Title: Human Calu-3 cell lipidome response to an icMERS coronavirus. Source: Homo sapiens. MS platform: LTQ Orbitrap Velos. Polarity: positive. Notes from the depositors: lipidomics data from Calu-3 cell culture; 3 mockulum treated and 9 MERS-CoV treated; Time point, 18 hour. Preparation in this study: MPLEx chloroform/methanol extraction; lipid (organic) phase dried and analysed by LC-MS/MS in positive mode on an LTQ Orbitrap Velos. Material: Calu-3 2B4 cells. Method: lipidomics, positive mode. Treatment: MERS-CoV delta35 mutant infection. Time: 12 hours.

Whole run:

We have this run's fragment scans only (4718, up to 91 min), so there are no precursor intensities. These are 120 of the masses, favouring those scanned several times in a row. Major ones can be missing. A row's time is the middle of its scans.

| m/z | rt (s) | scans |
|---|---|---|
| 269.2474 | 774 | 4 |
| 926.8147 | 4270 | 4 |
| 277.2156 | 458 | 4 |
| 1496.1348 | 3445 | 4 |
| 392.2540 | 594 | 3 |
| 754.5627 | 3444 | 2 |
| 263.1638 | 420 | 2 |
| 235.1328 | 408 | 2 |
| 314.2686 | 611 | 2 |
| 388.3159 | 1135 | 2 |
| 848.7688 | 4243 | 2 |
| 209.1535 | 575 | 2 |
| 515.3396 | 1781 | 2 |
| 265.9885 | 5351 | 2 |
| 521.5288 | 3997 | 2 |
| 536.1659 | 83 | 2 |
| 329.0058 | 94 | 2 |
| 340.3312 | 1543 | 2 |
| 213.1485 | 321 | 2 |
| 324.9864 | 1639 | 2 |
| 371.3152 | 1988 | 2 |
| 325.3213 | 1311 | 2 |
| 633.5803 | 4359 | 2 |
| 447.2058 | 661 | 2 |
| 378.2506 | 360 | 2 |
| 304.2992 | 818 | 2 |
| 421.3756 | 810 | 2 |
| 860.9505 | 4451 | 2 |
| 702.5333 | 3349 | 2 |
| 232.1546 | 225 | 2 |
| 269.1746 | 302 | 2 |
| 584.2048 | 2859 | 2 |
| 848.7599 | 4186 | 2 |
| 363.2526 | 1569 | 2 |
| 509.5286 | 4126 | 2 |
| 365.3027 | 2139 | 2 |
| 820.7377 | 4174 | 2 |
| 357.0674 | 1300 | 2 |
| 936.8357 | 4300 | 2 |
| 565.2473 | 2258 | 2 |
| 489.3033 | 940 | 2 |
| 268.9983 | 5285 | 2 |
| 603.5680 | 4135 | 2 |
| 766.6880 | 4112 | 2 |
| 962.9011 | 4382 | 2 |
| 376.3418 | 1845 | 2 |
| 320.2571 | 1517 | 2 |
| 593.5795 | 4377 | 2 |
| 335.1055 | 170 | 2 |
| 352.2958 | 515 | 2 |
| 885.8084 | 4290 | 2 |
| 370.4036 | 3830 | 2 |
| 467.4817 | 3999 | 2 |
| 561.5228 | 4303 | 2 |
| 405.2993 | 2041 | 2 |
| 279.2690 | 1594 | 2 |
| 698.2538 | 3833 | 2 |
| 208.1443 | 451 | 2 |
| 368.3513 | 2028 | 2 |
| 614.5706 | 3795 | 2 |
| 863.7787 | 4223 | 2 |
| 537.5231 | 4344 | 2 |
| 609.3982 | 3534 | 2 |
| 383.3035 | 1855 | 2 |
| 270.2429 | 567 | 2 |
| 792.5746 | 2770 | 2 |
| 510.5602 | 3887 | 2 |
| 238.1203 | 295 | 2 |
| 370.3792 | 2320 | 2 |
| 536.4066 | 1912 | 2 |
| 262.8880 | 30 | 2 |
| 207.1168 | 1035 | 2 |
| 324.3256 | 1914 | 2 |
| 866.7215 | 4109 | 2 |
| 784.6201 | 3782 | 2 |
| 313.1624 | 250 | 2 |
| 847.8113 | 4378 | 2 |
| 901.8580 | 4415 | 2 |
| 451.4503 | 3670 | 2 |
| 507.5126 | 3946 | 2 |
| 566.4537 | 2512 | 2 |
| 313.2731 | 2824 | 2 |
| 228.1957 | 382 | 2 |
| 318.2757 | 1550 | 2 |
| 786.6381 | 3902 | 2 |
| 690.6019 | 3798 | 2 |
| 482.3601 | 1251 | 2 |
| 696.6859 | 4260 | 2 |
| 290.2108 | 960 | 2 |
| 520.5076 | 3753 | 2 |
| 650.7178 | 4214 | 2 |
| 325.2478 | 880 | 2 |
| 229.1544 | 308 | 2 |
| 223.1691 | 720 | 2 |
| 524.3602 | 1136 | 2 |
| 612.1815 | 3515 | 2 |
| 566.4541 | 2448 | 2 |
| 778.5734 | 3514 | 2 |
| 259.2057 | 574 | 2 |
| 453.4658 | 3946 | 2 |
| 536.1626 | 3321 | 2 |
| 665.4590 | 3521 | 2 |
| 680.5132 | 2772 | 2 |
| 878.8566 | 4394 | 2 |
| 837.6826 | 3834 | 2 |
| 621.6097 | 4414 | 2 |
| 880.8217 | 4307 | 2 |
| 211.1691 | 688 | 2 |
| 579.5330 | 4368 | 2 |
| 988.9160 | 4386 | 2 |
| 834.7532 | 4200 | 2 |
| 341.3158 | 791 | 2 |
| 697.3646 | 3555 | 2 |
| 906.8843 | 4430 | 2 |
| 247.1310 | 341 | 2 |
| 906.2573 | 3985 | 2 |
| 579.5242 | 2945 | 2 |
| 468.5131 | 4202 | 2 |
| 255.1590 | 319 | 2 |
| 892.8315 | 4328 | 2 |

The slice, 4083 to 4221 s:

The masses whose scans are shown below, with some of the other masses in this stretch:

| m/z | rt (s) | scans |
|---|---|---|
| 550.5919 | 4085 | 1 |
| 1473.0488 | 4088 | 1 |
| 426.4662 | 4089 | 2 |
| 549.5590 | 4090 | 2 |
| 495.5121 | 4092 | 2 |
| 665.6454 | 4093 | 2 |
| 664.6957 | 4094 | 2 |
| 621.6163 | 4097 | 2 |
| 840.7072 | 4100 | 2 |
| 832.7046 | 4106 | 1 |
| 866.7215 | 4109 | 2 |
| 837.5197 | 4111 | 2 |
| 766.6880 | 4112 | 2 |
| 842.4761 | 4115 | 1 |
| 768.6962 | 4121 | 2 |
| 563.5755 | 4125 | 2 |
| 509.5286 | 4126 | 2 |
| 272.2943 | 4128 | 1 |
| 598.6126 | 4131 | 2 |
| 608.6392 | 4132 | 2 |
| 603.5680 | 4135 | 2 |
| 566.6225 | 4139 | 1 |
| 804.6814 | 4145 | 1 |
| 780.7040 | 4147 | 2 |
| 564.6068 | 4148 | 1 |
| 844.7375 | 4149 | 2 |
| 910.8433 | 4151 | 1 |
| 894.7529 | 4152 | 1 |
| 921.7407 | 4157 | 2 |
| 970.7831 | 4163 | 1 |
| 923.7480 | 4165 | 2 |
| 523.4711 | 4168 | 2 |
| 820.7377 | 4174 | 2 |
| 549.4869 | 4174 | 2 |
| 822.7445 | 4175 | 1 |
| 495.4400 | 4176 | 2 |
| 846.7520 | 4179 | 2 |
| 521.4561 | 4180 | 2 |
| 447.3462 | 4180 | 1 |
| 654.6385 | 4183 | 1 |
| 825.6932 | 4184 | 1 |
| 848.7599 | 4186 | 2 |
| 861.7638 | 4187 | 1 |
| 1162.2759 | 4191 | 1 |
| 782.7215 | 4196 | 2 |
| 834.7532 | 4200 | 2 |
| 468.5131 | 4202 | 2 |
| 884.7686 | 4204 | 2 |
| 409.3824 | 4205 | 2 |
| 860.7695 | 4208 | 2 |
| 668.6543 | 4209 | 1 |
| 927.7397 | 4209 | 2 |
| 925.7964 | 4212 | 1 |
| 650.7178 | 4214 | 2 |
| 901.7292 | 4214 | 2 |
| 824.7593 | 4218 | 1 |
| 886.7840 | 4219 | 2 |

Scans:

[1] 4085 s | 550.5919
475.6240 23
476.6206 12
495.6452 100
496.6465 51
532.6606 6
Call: Tentative composition C37H76NO+. A better scan would help confirm this.

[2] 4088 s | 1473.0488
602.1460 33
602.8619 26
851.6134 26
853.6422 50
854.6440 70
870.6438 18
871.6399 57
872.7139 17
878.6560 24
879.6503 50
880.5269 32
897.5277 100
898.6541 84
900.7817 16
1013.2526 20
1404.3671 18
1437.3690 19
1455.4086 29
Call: Tentative composition C81H152NO17P2+. A better scan would help confirm this. Some main peaks are unassigned, so the spectrum may be mixed.

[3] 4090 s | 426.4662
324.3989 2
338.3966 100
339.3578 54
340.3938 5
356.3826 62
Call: Ion formula C28H60NO+; adduct and structure open. A better scan would help confirm this. Some main peaks are unassigned, so the spectrum may be mixed.

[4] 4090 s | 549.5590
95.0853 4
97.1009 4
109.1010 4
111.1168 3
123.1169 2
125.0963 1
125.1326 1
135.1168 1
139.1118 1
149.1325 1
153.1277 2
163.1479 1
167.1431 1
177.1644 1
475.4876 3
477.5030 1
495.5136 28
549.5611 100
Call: Tentative composition C37H73O2+. Estimated probability 0.78.
Peaks:
- 549.5611 = C37H73O2+ precursor
- 495.5136 = C33H67O2+ (loss of C4H6)
- 477.5030 = C33H65O+ (loss of C4H8O)
- 475.4876 = C33H63O+ (loss of C4H10O)
- 167.1431 = C11H19O+
- 163.1479 = C12H19+
- 153.1277 = C10H17O+
- 149.1325 = C11H17+
- 139.1118 = C9H15O+
- 125.1326 = C9H17+
- 123.1169 = C9H15+
- 111.1168 = C8H15+
- 109.1010 = C8H13+
- 97.1009 = C7H13+
- 95.0853 = C7H11+

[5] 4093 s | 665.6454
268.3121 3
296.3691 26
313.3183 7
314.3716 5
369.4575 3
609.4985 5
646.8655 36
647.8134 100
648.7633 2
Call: Tentative composition C43H85O4+. A better scan would help confirm this. Some main peaks are unassigned, so the spectrum may be mixed.

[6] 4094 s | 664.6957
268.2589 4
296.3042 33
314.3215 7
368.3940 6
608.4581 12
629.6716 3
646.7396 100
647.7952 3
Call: Ion formula C44H90NO2+; adduct and structure open. A better scan would help confirm this. Some main peaks are unassigned, so the spectrum may be mixed.

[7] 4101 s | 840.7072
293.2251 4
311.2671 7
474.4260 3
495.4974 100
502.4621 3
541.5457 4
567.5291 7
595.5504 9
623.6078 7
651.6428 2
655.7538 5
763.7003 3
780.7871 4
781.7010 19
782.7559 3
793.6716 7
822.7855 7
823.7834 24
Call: Tentative composition C53H94NO6+.

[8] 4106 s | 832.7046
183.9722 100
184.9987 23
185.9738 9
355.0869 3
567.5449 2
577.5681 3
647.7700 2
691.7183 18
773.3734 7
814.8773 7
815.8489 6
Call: Tentative composition C48H97NO7P+. The selected precursor is its M+2 isotope peak.

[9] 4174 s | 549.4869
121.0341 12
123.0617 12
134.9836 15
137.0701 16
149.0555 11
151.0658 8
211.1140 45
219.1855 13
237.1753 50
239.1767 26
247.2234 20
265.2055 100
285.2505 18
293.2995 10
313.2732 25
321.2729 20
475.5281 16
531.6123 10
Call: Ion formula C35H65O4+; adduct and structure open. A better scan would help confirm this.

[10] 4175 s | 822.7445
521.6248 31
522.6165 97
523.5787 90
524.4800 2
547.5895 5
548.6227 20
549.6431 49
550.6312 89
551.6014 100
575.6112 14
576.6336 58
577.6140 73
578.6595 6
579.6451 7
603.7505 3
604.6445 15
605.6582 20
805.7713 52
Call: Tentative composition C51H98NO6+. The selected precursor is its M+2 isotope peak.

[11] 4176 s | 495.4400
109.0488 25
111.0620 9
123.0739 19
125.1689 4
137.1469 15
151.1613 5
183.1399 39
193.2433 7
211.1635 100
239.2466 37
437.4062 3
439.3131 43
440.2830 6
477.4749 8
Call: Ion formula C31H59O4+; adduct and structure open. A better scan would help confirm this.

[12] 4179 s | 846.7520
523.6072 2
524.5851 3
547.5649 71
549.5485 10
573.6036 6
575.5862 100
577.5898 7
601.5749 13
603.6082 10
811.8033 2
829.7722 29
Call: Tentative composition C53H100NO6+. A better scan would help confirm this.

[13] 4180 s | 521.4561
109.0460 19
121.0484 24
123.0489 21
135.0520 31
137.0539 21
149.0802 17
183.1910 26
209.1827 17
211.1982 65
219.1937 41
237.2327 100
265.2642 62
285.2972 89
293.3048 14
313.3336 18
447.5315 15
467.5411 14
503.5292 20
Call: Ion formula C33H61O4+; adduct and structure open. A better scan would help confirm this. Some main peaks are unassigned, so the spectrum may be mixed.

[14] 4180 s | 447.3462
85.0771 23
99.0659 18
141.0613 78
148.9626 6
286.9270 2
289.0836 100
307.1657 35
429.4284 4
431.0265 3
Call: Tentative composition C28H47O4+. A better scan would help confirm this. Some main peaks are unassigned, so the spectrum may be mixed.

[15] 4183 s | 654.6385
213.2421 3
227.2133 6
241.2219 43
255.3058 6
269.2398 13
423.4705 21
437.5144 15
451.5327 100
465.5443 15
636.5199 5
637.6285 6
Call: Tentative composition C41H84NO4+.

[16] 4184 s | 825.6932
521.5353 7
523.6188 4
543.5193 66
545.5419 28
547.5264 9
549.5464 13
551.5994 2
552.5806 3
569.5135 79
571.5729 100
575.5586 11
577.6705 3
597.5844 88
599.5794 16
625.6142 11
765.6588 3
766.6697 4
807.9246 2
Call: Ion formula C51H94NaO6+; adduct and structure open. A better scan would help confirm this.

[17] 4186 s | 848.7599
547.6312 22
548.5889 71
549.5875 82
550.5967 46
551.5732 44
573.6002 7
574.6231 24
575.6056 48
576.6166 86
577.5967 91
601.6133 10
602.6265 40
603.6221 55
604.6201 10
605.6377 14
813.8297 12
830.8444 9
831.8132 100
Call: Tentative composition C53H100NO6+. The selected precursor is its M+2 isotope peak.

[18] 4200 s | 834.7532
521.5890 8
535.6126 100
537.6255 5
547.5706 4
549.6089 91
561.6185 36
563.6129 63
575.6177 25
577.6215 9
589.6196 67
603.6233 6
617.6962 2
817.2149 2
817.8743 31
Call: Tentative composition C52H100NO6+. A better scan would help confirm this.

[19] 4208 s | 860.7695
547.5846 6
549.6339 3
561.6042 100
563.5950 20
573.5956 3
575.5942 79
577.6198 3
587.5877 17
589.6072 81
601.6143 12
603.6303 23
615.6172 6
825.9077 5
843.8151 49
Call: Tentative composition C54H102NO6+. A better scan would help confirm this.

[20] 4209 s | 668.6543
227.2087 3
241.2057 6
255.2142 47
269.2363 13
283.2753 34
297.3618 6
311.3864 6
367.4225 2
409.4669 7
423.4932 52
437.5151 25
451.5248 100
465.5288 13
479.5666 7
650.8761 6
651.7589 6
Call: Tentative composition C42H86NO4+. Estimated probability 0.76.
Peaks:
- 451.5248 = C32H67+
- 423.4932 = C30H63+

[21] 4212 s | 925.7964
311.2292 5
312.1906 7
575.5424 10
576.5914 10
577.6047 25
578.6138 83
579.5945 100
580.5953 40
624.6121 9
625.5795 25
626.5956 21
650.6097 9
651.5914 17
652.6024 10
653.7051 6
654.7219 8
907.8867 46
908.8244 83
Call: Tentative composition C58H105N2O6+. Another ion of the same compound would help confirm this. Estimated probability 0.59.
Peaks:
- 652.6024 = C44H78NO2+
- 651.5914 = C41H79O5+
- 650.6097 = C41H80NO4+
- 625.5795 = C42H75NO2+•
- 577.6047 = C38H77N2O+

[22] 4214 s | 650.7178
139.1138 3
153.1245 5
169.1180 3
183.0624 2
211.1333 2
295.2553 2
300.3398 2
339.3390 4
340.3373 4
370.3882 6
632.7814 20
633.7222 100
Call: Reads as inorganic or metal-containing ion. Estimated probability 0.80.

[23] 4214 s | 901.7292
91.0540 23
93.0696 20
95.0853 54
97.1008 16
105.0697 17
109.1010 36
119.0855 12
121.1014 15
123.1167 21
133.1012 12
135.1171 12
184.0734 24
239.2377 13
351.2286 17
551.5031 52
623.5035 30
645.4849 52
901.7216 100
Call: By mass alone: 135.1171 C10H15+, 133.1012 C10H13+, 123.1167 C9H15+, 121.1014 C9H13+, 119.0855 C9H11+, 109.1010 C8H13+, 105.0697 C8H9+, 97.1008 C7H13+, 95.0853 C7H11+, 93.0696 C7H9+, 91.0540 C7H7+. No confident formula. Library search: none.

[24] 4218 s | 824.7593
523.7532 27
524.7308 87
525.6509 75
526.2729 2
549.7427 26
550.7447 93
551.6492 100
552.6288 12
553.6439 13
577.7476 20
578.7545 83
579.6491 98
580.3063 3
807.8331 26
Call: Tentative composition C51H100NO6+. The selected precursor is its M+2 isotope peak.

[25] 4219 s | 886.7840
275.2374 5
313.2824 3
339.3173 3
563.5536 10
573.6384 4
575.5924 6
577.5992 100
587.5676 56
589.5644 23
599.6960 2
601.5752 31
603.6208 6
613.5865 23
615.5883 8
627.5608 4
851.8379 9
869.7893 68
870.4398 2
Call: Ion formula C56H104NO6+; adduct and structure open. A better scan would help confirm this.

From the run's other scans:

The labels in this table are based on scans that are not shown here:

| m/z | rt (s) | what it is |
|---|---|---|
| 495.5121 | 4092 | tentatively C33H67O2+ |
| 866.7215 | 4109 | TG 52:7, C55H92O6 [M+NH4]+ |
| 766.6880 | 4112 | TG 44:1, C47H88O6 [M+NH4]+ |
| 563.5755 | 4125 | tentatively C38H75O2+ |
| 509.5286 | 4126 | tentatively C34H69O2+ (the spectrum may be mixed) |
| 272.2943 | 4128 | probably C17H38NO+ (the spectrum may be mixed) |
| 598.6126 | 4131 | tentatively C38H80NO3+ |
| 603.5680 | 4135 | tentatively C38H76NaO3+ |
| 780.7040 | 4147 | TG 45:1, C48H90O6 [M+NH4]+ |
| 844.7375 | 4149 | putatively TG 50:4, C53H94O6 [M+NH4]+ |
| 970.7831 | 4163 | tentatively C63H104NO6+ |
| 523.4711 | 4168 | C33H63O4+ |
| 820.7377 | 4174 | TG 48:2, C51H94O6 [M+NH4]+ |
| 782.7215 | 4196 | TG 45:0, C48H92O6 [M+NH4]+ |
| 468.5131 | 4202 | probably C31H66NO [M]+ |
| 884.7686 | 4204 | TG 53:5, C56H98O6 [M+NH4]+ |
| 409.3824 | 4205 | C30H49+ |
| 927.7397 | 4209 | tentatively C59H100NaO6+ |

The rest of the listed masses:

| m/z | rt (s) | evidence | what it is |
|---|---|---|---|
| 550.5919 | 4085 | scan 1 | tentatively C37H76NO+ |
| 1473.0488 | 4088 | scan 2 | tentatively C81H152NO17P2+ (the spectrum may be mixed) |
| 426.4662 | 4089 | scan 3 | probably C28H60NO+ (the spectrum may be mixed) |
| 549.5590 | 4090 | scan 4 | tentatively C37H73O2+ |
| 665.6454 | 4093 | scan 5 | tentatively C43H85O4+ (the spectrum may be mixed) |
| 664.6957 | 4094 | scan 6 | probably C44H90NO2+ (the spectrum may be mixed) |
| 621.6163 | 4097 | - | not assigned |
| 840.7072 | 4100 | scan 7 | tentatively C53H94NO6+ |
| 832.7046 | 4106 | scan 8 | perhaps an isotope peak of C48H97NO7P+ |
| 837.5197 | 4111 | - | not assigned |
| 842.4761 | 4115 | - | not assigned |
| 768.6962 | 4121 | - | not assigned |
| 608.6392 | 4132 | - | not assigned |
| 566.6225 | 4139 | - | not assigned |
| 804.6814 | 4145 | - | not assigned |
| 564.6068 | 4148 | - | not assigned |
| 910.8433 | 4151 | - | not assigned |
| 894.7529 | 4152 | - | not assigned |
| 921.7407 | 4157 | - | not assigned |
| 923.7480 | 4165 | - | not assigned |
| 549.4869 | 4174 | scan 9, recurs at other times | probably C35H65O4+ (perhaps background, or a peak's tail) |
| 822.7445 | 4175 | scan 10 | perhaps an isotope peak of C51H98NO6+ |
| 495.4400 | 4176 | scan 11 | probably C31H59O4+ |
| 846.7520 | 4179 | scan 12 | tentatively C53H100NO6+ |
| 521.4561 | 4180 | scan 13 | probably C33H61O4+ (the spectrum may be mixed) |
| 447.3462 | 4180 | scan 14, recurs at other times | tentatively C28H47O4+ (the spectrum may be mixed) (perhaps background, or a peak's tail) |
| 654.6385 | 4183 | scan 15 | tentatively C41H84NO4+ |
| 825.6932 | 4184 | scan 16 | probably C51H94NaO6+ |
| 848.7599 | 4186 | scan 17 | perhaps an isotope peak of C53H100NO6+ |
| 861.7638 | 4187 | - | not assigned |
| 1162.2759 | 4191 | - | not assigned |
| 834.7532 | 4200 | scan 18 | tentatively C52H100NO6+ |
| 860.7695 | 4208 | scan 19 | tentatively C54H102NO6+ |
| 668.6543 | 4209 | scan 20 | tentatively C42H86NO4+ |
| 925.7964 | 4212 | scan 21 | tentatively C58H105N2O6+ |
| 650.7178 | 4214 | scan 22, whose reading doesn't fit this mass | not assigned |
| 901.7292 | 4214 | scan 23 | not assigned |
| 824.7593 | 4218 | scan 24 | perhaps an isotope peak of C51H100NO6+ |
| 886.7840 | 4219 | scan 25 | probably C56H104NO6+ |